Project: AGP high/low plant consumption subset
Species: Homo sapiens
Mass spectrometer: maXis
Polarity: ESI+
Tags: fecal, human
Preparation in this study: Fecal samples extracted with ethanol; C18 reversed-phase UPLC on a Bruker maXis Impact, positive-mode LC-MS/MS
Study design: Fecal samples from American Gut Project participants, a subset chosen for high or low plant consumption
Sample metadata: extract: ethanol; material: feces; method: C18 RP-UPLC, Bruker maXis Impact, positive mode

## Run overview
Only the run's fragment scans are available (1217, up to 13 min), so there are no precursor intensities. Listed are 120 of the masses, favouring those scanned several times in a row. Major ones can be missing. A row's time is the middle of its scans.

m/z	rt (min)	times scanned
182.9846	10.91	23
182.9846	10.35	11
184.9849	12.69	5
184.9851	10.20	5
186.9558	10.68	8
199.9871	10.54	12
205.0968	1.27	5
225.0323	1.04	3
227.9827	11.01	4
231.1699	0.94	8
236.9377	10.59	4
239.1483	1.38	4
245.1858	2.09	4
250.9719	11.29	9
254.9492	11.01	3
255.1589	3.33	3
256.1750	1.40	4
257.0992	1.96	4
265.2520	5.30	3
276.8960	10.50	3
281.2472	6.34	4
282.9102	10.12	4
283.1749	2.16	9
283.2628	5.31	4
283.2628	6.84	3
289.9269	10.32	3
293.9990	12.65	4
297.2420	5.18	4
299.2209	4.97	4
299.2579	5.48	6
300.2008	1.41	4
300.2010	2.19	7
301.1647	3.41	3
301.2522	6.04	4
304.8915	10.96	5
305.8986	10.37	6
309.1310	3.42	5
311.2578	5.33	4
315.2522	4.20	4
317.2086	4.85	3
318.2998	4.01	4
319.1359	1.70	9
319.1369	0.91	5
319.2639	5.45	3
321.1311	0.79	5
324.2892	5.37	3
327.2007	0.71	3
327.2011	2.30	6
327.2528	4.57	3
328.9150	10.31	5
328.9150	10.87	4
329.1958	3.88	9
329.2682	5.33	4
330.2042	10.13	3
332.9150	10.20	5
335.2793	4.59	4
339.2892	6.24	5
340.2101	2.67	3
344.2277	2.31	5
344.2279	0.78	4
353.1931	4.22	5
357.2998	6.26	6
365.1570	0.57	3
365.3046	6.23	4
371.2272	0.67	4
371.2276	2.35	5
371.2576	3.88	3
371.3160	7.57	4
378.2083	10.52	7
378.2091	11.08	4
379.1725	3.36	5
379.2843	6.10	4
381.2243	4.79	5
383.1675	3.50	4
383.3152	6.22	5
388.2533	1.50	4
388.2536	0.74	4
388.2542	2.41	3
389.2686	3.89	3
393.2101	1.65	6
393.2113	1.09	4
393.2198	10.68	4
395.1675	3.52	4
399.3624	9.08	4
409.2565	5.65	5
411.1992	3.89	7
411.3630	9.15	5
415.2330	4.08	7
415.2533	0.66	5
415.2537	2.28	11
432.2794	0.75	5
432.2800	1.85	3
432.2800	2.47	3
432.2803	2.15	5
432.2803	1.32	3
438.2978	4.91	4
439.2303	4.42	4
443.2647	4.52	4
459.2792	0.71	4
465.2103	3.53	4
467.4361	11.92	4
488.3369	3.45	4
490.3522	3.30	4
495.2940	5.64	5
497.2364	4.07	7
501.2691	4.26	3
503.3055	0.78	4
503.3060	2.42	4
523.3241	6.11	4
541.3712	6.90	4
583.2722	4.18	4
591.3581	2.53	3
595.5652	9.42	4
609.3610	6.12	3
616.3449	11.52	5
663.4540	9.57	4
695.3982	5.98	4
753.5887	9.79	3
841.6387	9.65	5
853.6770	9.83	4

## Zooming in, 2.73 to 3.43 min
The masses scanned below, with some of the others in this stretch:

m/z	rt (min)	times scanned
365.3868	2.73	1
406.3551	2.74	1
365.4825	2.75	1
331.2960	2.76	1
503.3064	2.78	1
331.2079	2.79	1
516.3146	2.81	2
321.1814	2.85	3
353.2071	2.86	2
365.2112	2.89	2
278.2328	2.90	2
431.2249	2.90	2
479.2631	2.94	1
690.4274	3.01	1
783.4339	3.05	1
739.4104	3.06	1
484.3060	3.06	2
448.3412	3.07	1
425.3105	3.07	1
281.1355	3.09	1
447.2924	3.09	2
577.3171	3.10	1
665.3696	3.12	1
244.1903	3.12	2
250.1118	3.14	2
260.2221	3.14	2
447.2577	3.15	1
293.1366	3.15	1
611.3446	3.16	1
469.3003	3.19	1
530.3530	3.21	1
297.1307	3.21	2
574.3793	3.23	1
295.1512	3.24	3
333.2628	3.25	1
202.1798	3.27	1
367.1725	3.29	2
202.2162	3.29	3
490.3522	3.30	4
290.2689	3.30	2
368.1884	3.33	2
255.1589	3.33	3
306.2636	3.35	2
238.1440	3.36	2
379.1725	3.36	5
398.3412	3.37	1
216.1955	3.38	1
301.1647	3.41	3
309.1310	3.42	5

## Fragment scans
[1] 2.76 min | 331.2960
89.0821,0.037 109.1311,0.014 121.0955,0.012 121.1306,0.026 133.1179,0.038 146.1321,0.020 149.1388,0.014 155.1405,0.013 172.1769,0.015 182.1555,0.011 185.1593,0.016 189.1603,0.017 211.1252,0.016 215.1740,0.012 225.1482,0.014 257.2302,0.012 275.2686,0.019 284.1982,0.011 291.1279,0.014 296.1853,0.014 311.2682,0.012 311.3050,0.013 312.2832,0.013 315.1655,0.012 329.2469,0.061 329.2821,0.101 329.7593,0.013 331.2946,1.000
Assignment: Low-mass fragments fit 121.0955 C4H13N2O2+.

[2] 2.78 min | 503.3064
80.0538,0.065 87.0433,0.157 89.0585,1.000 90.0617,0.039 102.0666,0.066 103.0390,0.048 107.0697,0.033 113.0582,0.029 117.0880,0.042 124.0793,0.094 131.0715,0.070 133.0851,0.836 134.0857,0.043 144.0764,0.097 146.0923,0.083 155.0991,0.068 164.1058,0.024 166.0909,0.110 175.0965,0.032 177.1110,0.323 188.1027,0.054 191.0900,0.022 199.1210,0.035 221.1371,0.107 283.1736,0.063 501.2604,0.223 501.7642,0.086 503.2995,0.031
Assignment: Level 3: C22H46O12 | [M+H]+ | undecaethylene glycol or isomer | OCCOCCOCCOCCOCCOCCOCCOCCOCCOCCOCCO

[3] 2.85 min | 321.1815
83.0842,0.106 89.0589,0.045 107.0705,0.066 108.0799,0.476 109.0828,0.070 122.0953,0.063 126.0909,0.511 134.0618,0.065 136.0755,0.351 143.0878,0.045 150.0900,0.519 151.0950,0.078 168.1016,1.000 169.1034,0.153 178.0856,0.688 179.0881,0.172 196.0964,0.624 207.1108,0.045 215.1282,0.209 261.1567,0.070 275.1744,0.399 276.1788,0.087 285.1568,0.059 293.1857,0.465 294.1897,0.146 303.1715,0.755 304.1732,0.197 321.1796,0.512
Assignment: Ion C17H25N2O4+, likely [M+H]+ of C17H24N2O4; structure open. Confidence 0.90.

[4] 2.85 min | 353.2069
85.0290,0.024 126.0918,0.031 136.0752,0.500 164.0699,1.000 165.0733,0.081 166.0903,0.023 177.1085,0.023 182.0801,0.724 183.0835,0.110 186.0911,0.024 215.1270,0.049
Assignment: Ion formula probably C18H29N2O5+. Confidence 0.71.

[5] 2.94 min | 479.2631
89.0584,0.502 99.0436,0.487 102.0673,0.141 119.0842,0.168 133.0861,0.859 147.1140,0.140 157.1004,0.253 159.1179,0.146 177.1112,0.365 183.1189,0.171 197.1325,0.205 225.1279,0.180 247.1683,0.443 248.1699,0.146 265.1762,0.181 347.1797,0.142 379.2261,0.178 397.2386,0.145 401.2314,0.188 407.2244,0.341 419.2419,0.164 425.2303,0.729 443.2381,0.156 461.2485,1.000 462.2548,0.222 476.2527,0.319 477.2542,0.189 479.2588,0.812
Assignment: Composition C26H39O8+; not identified further. Confidence 0.91.
Possible structures for C26H38O8 [M+H]+ (probability): 0.15 C=C1CC2C(C)(CCC(=O)O)C(C(C)(C)O)CCC2(C)C2C(=O)OC(C)(C(=O)OC)C(=O)C12C; 0.85 none of these

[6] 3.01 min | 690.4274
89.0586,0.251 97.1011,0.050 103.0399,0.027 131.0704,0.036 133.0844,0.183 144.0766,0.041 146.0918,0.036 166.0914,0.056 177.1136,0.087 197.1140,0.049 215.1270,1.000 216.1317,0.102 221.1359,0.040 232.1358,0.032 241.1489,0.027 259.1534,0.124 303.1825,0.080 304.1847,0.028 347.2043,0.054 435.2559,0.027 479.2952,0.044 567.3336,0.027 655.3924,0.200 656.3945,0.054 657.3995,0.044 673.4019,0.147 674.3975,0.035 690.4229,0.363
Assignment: Ion C31H64NO15+, likely [M+NH4]+ of C31H60O15; structure open. Confidence 0.92.
Possible structures for C31H60O15 [M+NH4]+ (probability): 0.19 O=C(O)CCCCCCCC(=O)OCCOCCOCCOCCOCCOCCOCCOCCOCCOCCOCCO (in silico); 0.81 none of these

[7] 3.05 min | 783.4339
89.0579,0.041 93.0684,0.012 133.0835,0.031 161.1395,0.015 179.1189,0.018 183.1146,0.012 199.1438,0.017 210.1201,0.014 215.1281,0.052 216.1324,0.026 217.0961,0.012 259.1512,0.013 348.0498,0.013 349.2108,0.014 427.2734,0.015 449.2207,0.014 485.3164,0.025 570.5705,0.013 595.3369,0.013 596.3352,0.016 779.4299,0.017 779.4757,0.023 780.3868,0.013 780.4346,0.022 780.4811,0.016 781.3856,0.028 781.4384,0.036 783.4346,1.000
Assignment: Low-mass fragments fit 161.1395 C6H17N4O+, 93.0684 C7H9+.

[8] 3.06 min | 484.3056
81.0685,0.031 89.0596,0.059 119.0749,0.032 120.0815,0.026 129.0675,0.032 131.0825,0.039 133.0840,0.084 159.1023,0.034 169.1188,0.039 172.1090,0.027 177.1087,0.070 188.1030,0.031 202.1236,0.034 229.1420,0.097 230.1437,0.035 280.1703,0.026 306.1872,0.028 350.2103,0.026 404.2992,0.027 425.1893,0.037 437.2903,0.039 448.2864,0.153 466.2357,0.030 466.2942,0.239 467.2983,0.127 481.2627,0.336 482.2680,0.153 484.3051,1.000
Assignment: Losses from the precursor: H2O to 466.2942. Ion formula probably C29H42NO5+.

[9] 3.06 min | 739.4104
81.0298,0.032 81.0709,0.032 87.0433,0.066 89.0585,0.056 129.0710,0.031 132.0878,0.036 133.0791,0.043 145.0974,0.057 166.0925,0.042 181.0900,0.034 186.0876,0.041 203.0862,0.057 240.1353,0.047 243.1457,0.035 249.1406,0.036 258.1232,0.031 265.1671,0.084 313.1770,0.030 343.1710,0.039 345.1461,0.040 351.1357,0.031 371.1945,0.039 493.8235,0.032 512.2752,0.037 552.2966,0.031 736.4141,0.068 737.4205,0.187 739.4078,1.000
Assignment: Low-mass fragments fit 89.0585 C4H9O2+, 87.0433 C4H7O2+.

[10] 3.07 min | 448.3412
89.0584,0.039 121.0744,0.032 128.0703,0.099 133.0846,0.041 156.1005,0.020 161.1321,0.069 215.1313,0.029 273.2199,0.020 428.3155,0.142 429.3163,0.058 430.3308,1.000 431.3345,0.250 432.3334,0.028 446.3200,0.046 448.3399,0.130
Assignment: Composition C27H46NO4+; not identified further. Confidence 1.00. Class: Steroids and steroid derivatives.

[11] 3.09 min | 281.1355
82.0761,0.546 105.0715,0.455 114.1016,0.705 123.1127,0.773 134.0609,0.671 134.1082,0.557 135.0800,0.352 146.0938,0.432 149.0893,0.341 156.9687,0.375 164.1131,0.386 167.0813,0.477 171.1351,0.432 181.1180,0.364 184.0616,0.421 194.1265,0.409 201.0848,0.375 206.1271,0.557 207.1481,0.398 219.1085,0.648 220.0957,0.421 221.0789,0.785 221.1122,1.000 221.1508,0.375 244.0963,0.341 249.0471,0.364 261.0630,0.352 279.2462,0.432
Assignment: Low-mass fragments fit 114.1016 C5H12N3+.

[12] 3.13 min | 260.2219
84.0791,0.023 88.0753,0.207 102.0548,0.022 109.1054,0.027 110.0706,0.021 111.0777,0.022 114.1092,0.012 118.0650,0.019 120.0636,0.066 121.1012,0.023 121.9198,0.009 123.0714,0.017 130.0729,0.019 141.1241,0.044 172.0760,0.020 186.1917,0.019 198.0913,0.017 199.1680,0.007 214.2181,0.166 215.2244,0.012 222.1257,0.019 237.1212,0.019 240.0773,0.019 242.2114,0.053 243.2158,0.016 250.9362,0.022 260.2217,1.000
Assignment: Ion C14H30NO3+, likely [M+H]+ of C14H29NO3; structure open.

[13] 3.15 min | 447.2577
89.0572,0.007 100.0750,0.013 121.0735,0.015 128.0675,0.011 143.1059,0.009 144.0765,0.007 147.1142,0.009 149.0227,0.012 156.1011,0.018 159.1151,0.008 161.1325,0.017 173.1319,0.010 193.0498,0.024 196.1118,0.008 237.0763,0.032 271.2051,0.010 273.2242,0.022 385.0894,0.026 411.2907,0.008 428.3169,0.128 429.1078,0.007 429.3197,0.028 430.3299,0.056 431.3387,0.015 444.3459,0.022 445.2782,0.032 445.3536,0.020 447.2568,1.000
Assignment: Ion formula probably C22H39O9+. This spectrum alone may not be enough to confirm it.

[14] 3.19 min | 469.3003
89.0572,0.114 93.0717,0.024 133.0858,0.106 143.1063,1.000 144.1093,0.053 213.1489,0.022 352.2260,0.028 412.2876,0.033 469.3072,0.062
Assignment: Low-mass fragments fit 143.1063 C8H15O2+, 133.0858 C6H13O3+.

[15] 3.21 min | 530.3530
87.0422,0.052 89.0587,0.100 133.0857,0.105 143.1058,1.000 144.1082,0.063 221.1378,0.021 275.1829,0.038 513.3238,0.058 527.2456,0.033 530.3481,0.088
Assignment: [M+NH4]+ of C24H48O11, probably CCCCCC(=O)OCCOCCOCCOCCOCCOCCOCCOCCOCCO. Confidence 0.71. Class: Fatty Acyls.
Possible structures for C24H48O11 [M+NH4]+ (probability): 0.71 CCCCCC(=O)OCCOCCOCCOCCOCCOCCOCCOCCOCCO; 0.29 none of these

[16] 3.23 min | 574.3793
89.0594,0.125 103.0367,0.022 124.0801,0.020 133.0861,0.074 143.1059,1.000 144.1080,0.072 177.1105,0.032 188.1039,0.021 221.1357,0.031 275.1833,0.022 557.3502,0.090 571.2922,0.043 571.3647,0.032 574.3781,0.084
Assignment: Tentatively CCCCCC(=O)OCCOCCOCCOCCOCCOCCOCCOCCOCCOCCO (C26H52O12, [M+NH4]+). Confidence 0.68. Class: Fatty Acyls.
Possible structures for C26H52O12 [M+NH4]+ (probability): 0.68 CCCCCC(=O)OCCOCCOCCOCCOCCOCCOCCOCCOCCOCCO; 0.04 CCC(C)(C)C(=O)OCCOCCOCCOCCOCCOCCOCCOCCOCCOCCO; 0.28 none of these

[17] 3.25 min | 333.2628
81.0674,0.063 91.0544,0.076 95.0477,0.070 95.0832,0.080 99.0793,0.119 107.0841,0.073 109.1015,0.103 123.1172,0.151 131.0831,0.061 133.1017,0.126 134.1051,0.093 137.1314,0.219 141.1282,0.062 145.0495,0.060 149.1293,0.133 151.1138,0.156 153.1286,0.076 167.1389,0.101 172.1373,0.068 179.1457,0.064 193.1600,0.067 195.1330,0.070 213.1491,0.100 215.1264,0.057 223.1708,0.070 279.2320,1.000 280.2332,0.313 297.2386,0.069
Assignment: Ion formula probably C18H37O5+.

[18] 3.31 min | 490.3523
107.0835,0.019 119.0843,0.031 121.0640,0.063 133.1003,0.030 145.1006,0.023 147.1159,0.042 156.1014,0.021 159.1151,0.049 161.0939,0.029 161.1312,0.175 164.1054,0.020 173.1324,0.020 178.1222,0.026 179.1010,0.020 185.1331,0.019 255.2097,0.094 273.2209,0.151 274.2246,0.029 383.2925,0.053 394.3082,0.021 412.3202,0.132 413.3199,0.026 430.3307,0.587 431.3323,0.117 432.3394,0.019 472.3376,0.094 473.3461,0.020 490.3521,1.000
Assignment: Ion C29H48NO5+, likely [M+H]+ of C29H47NO5; structure open. Confidence 0.93.
Possible structures for C29H47NO5 [M+H]+ (probability): 0.15 CC(=O)OC1CC(CO)CNC12OC1CC3C4CCC5CC(O)CCC5(C)C4CCC3(C)C1C2C (in silico); 0.03 CC(=O)OC1CCC2(C)C(CCC3C2CCC2(C)C3CC3OC4(NCC(CO)CC4O)C(C)C32)C1 (in silico); 0.82 none of these

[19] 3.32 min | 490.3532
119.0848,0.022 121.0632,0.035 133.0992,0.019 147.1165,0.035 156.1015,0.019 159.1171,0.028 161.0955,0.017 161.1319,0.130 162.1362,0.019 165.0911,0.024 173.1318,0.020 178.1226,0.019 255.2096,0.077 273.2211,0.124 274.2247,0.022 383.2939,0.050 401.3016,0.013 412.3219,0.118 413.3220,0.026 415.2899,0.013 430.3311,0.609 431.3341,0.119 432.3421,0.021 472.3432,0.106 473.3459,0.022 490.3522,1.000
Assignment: Ion C29H48NO5+, likely [M+H]+ of C29H47NO5; structure open. Confidence 0.94. Class: Steroids and steroid derivatives.
Possible structures for C29H47NO5 [M+H]+ (probability): 0.15 CC(=O)OC1CC(CO)CNC12OC1CC3C4CCC5CC(O)CCC5(C)C4CCC3(C)C1C2C (in silico); 0.03 CC(=O)OC1CCC2(C)C(CCC3C2CCC2(C)C3CC3OC4(NCC(CO)CC4O)C(C)C32)C1 (in silico); 0.82 none of these

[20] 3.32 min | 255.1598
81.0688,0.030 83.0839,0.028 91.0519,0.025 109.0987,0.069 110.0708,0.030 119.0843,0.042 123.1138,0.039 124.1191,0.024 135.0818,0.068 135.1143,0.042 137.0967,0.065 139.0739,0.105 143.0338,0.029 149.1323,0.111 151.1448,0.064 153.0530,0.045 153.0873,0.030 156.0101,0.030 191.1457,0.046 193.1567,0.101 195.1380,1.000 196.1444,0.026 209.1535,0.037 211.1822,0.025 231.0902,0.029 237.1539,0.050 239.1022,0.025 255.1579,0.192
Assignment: Losses from the precursor: C2H4O2 to 195.1380. Composition C14H23O4+; not identified further. This scan alone may not settle the call.

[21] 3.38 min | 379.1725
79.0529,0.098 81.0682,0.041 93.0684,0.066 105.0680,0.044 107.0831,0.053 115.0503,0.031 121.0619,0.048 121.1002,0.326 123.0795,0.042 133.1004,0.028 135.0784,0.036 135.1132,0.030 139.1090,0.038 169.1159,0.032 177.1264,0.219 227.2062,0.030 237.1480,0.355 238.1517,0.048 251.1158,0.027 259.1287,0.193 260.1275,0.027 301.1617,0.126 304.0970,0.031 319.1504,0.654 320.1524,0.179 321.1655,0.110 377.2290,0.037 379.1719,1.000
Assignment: Ion C18H28NaO7+, likely [M+Na]+ of C18H28O7; structure open. Confidence 0.95.

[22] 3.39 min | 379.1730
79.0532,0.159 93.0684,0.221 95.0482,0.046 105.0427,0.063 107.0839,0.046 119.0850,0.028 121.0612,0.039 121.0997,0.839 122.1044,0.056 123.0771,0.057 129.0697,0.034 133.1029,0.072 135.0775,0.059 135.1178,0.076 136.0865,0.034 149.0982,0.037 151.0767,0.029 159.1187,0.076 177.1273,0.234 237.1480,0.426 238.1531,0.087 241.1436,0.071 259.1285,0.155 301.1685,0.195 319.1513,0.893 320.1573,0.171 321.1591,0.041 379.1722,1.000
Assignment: Ion C18H28NaO7+, likely [M+Na]+ of C18H28O7; structure open. Confidence 0.98. Class: Carboxylic acids and derivatives.

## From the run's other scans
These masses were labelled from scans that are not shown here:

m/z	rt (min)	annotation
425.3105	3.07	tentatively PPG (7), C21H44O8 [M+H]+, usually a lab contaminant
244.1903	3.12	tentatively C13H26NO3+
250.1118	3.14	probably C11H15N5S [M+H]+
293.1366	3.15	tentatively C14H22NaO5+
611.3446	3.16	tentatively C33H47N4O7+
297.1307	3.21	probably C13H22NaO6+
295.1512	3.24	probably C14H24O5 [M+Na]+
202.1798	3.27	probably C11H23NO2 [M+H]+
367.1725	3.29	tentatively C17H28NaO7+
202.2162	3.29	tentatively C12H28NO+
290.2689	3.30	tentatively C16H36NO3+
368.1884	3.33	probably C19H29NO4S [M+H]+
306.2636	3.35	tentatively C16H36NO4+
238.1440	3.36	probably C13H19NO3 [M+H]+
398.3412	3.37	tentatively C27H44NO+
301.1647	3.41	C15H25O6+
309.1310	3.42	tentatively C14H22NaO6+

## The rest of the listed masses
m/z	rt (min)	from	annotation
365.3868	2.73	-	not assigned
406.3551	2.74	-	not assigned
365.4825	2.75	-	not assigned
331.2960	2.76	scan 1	not assigned
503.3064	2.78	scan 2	tentatively undecaethylene glycol or an isomer, C22H46O12 [M+H]+, usually a lab contaminant
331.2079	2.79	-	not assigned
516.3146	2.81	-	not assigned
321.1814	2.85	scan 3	probably C17H24N2O4 [M+H]+
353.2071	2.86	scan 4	tentatively C18H29N2O5+
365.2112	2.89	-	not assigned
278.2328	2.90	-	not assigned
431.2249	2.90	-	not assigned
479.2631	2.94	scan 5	C26H39O8+
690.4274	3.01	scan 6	probably C31H60O15 [M+NH4]+
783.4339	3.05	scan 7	not assigned
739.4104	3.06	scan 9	not assigned
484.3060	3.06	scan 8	tentatively C29H42NO5+
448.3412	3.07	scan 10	C27H46NO4+
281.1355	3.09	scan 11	not assigned
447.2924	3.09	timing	probably [M+Na]+ of the molecule that gives 425.3105 (tentatively PPG (7)), usually a lab contaminant
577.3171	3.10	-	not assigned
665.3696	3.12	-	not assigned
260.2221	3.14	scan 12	probably C14H29NO3 [M+H]+
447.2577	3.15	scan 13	tentatively C22H39O9+
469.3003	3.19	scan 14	not assigned
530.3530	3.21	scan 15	likely CCCCCC(=O)OCCOCCOCCOCCOCCOCCOCCOCCOCCO, C24H48O11 [M+NH4]+, usually a lab contaminant
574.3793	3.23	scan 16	tentatively CCCCCC(=O)OCCOCCOCCOCCOCCOCCOCCOCCOCCOCCO, C26H52O12 [M+NH4]+, usually a lab contaminant
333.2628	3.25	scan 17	tentatively C18H37O5+
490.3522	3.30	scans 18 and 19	probably C29H47NO5 [M+H]+
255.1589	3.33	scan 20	probably C14H23O4+
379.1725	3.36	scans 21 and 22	probably C18H28O7 [M+Na]+
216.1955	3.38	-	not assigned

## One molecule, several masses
- At 3.07 min, 2 masses probably come from one molecule, tentatively PPG (7) (C21H44O8), usually a lab contaminant: 425.3105 [M+H]+ and 447.2924 [M+Na]+.